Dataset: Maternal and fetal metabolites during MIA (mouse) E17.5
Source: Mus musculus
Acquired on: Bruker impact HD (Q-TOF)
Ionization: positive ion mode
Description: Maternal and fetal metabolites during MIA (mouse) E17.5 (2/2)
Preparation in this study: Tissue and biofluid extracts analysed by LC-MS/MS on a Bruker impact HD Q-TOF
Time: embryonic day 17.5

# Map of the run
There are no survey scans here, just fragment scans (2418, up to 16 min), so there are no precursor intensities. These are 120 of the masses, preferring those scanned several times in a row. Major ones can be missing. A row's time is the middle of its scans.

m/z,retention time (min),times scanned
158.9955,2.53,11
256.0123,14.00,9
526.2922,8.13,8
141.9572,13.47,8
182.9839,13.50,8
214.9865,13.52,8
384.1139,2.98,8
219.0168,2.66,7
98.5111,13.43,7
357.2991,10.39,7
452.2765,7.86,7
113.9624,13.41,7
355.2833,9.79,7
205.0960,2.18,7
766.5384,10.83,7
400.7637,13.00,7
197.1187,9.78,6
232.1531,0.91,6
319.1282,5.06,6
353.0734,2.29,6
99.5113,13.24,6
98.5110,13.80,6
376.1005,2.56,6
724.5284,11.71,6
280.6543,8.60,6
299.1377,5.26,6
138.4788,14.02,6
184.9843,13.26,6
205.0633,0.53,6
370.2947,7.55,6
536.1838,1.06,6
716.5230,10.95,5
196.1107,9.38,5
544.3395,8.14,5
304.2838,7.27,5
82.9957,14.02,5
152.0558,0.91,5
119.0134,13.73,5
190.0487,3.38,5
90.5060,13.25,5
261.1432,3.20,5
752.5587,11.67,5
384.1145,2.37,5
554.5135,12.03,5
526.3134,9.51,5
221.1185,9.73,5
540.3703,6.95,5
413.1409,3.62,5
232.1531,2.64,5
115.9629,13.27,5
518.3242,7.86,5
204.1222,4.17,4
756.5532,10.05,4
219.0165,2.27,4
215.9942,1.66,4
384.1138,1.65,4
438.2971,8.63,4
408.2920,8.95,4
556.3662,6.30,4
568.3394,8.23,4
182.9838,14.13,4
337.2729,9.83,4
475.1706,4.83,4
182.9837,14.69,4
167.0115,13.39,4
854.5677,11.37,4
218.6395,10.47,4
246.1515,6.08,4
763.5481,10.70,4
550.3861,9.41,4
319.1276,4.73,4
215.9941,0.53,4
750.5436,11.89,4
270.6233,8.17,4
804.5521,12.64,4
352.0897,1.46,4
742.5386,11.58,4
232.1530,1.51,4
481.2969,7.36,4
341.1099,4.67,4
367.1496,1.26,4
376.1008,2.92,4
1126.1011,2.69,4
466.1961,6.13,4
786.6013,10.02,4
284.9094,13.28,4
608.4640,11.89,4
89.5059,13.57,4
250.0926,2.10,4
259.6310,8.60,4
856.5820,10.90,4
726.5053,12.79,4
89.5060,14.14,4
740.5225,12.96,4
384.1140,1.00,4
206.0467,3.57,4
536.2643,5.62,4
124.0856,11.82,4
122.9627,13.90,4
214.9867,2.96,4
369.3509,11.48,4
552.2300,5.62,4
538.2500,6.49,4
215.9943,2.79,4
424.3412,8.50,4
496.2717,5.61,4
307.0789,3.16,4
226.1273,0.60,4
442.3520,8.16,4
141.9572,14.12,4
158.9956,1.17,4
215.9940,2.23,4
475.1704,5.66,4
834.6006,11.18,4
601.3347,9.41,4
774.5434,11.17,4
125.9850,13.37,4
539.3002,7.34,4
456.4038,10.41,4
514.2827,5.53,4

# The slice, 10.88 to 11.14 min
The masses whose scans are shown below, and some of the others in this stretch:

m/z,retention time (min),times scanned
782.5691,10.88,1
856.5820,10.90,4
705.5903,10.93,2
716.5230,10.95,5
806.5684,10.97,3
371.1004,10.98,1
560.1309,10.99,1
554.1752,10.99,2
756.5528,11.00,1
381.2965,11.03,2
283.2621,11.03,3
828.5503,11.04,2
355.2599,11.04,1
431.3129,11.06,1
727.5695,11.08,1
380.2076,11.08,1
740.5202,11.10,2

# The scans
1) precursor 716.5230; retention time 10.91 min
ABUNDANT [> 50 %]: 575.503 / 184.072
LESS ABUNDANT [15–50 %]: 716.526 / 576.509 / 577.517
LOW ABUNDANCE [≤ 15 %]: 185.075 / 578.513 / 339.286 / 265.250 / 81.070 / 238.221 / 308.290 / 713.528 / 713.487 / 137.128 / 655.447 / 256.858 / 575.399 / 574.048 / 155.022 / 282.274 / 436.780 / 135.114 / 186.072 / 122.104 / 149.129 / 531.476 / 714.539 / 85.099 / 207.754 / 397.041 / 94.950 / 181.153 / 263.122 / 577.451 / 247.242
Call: Ion formula C39H75NO8P+; adduct and structure open.
Annotated peaks:
m/z 716.526 precursor
m/z 577.517 C37H69O4+ loss of C2H6NO4P
m/z 575.503 C37H67O4+ loss of C2H8NO4P
m/z 339.286 C21H39O3+
m/z 265.250 C18H33O+
m/z 184.072 C5H15NO4P+
m/z 81.070 C6H9+

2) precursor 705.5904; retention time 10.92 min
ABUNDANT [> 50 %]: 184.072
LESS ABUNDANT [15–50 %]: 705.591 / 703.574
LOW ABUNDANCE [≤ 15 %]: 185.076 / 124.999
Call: C39H82N2O6P+; most likely C39H81N2O6P as [M+H]+. No structure assigned.
Annotated peaks:
m/z 705.591 precursor
m/z 184.072 C5H15NO4P+
m/z 124.999 C2H6O4P+

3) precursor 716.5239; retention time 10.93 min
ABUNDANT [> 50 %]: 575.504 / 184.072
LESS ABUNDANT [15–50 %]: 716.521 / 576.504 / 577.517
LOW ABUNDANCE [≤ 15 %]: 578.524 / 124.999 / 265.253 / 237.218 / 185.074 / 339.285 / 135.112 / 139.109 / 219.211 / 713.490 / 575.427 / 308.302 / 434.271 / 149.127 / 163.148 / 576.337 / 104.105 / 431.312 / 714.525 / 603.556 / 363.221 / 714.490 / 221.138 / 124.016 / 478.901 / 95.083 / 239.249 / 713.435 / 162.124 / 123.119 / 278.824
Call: Ion formula C39H75NO8P+; adduct and structure open.
Annotated peaks:
m/z 716.521 precursor
m/z 577.517 C37H69O4+ loss of C2H6NO4P
m/z 576.504 C37H68O4+•
m/z 237.218 C16H29O+
m/z 184.072 C5H15NO4P+
m/z 124.999 C2H6O4P+

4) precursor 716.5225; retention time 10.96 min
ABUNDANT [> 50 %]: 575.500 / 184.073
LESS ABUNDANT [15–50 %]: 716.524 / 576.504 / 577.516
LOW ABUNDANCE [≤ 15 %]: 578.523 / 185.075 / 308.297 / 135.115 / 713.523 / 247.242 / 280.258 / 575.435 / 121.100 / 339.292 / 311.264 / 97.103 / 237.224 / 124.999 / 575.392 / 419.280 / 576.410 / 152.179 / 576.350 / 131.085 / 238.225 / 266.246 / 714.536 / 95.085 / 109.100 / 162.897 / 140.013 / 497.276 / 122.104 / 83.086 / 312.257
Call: Ion formula C39H75NO8P+; adduct and structure open.
Annotated peaks:
m/z 716.524 precursor
m/z 577.516 C37H69O4+ loss of C2H6NO4P
m/z 575.500 C37H67O4+ loss of C2H8NO4P
m/z 247.242 C18H31+
m/z 184.073 C5H15NO4P+
m/z 135.115 C10H15+

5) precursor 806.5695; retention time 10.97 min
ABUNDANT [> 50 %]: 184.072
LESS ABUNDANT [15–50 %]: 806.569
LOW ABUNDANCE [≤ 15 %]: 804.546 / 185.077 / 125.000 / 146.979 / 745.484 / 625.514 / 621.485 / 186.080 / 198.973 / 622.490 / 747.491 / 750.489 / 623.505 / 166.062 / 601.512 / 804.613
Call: C46H81NO8P+; most likely C46H80NO8P as [M+H]+. No structure assigned.
Annotated peaks:
m/z 806.569 precursor
m/z 184.072 C5H15NO4P+

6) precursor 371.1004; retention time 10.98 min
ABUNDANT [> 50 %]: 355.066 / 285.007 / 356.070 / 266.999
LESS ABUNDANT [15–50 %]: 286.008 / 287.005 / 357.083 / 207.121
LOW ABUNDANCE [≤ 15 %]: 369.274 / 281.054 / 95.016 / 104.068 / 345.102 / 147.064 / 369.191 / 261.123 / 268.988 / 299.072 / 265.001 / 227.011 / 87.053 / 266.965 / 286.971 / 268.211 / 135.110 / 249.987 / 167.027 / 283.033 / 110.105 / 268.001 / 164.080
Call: Likely siloxane background ion. This scan alone may not settle the call.

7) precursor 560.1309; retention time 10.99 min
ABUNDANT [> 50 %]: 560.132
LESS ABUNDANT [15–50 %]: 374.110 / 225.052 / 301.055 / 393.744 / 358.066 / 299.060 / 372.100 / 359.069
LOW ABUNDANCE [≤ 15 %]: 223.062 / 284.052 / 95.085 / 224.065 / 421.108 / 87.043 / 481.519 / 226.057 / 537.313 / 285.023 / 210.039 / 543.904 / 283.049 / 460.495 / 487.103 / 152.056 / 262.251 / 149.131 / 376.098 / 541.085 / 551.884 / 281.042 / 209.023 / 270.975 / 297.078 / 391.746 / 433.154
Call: Fragments with one fitting formula: 95.085 C7H11+, 87.043 C4H7O2+. No confident formula. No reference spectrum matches.

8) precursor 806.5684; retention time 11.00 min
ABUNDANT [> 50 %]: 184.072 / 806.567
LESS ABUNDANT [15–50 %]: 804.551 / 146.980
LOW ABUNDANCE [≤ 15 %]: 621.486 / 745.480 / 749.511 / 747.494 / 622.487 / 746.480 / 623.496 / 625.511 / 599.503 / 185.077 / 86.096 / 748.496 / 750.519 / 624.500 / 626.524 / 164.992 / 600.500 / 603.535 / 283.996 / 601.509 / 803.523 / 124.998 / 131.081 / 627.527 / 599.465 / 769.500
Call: C46H81NO8P+; most likely C46H80NO8P as [M+H]+. No structure assigned.
Annotated peaks:
m/z 806.567 precursor
m/z 747.494 C43H72O8P+ loss of C3H9N
m/z 621.486 C41H65O4+
m/z 599.503 C39H67O4+
m/z 184.072 C5H15NO4P+
m/z 86.096 C5H12N+

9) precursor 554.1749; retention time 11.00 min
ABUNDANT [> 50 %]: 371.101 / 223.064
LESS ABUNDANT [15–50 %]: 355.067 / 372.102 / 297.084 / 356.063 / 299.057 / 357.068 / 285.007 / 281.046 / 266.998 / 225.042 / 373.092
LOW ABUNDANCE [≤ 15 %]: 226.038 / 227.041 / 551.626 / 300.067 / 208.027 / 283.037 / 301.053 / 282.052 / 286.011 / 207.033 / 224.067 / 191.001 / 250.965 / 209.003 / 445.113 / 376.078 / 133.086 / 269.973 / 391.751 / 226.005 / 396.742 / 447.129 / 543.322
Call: Likely siloxane background ion.

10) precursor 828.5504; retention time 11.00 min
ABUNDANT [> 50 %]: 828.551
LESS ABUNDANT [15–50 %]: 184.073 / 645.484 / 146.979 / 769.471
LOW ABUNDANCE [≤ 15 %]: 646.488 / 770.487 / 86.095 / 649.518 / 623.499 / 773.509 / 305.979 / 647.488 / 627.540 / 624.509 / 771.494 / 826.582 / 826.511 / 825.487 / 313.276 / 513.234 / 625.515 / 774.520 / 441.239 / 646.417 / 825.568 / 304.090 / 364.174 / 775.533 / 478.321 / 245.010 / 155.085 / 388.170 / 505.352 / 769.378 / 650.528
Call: Comes out with scan 5, and together they fit one molecule, C46H80NO8P, as [M+H]+ there and [M+Na]+ here. So this ion is probably C46H80NNaO8P+.
Annotated peaks:
m/z 828.551 precursor
m/z 769.471 C43H71NaO8P+ loss of C3H9N
m/z 649.518 C43H69O4+
m/z 513.234 C27H39NaO6P+
m/z 304.090 C10H20NNaO6P+
m/z 155.085 C12H11+
m/z 86.095 C5H12N+

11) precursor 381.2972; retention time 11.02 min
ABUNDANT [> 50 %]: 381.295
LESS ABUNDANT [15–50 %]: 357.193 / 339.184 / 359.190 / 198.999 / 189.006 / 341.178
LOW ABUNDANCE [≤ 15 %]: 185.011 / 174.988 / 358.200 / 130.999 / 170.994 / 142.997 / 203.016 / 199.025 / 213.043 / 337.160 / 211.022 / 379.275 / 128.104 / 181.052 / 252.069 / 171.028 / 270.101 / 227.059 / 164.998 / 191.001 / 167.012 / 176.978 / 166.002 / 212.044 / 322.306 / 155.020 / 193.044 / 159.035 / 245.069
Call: Tentative composition C21H42NaO4+. Another ion of the same compound would help confirm this. Some main peaks are unassigned, so the spectrum may be mixed.

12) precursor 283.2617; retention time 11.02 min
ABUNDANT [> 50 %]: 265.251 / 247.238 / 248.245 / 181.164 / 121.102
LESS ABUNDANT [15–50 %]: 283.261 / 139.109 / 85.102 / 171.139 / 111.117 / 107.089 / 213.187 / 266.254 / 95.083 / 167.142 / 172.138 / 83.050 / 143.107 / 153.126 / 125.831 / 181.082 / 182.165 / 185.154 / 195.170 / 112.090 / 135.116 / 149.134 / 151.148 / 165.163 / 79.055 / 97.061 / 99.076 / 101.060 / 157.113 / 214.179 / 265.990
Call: Ion formula C18H35O2+; adduct and structure open.

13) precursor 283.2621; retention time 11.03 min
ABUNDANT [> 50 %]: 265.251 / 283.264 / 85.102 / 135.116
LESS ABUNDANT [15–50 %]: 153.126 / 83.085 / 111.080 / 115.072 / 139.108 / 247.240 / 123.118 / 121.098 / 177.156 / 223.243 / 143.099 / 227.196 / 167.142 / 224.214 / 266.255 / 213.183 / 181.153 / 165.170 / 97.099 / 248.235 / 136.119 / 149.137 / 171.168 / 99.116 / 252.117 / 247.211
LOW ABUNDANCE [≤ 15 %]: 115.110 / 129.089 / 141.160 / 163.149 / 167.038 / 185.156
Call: Losses from the precursor: H2O to 265.251, 2 H2O to 247.240. Fragments with one fitting formula: 167.142 C11H19O+, 111.080 C7H11O+, 99.116 C7H15+, 83.085 C6H11+. No confident formula. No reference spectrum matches.

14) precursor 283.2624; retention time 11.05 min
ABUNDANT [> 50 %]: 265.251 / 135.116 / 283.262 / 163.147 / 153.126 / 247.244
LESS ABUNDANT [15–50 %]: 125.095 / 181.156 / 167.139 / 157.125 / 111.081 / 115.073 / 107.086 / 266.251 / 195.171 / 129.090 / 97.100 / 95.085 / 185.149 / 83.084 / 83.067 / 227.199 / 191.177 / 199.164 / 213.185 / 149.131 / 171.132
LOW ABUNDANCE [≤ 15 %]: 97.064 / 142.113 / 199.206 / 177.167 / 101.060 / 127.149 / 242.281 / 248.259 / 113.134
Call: Ion formula C18H35O2+; adduct and structure open.

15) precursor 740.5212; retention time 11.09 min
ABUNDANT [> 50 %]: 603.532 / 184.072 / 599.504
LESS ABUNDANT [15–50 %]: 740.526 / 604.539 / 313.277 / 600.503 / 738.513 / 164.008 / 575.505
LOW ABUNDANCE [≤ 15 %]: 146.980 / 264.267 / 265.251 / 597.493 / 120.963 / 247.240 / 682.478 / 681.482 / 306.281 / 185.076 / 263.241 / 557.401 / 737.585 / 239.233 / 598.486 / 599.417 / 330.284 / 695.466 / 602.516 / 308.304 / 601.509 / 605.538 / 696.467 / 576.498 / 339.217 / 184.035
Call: Ion formula C41H75NO8P+; adduct and structure open. This scan alone may not settle the call.
Annotated peaks:
m/z 740.526 precursor
m/z 682.478 C38H69NO7P+ loss of C3H6O
m/z 681.482 C39H70O7P+ loss of C2H5NO
m/z 603.532 C39H71O4+ loss of C2H4NO4P
m/z 575.505 C40H65NO+•
m/z 265.251 C18H33O+
m/z 264.267 C18H34N+
m/z 247.240 C18H31+
m/z 184.072 C5H15NO4P+

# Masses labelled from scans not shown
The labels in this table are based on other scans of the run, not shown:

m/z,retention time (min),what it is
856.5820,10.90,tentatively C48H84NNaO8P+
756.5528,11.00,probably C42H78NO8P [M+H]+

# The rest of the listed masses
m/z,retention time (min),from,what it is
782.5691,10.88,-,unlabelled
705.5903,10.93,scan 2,probably C39H81N2O6P [M+H]+
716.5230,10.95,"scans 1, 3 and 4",C39H75NO8P+
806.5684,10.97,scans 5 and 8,probably C46H80NO8P [M+H]+
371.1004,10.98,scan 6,probably a siloxane background ion
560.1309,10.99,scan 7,unlabelled
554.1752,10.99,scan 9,probably a siloxane background ion
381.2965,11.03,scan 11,tentatively C21H42NaO4+ (the spectrum may be mixed)
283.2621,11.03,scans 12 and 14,probably C18H35O2+
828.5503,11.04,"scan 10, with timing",probably [M+Na]+ of the molecule that gives 806.5684 (C46H80NO8P)
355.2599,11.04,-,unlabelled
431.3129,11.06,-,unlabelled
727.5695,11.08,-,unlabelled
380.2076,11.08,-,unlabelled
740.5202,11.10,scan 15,probably C41H75NO8P+

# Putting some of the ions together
- At 10.97 min, 2 masses probably come from one molecule, C46H80NO8P: 806.5684 [M+H]+ and 828.5503 [M+Na]+.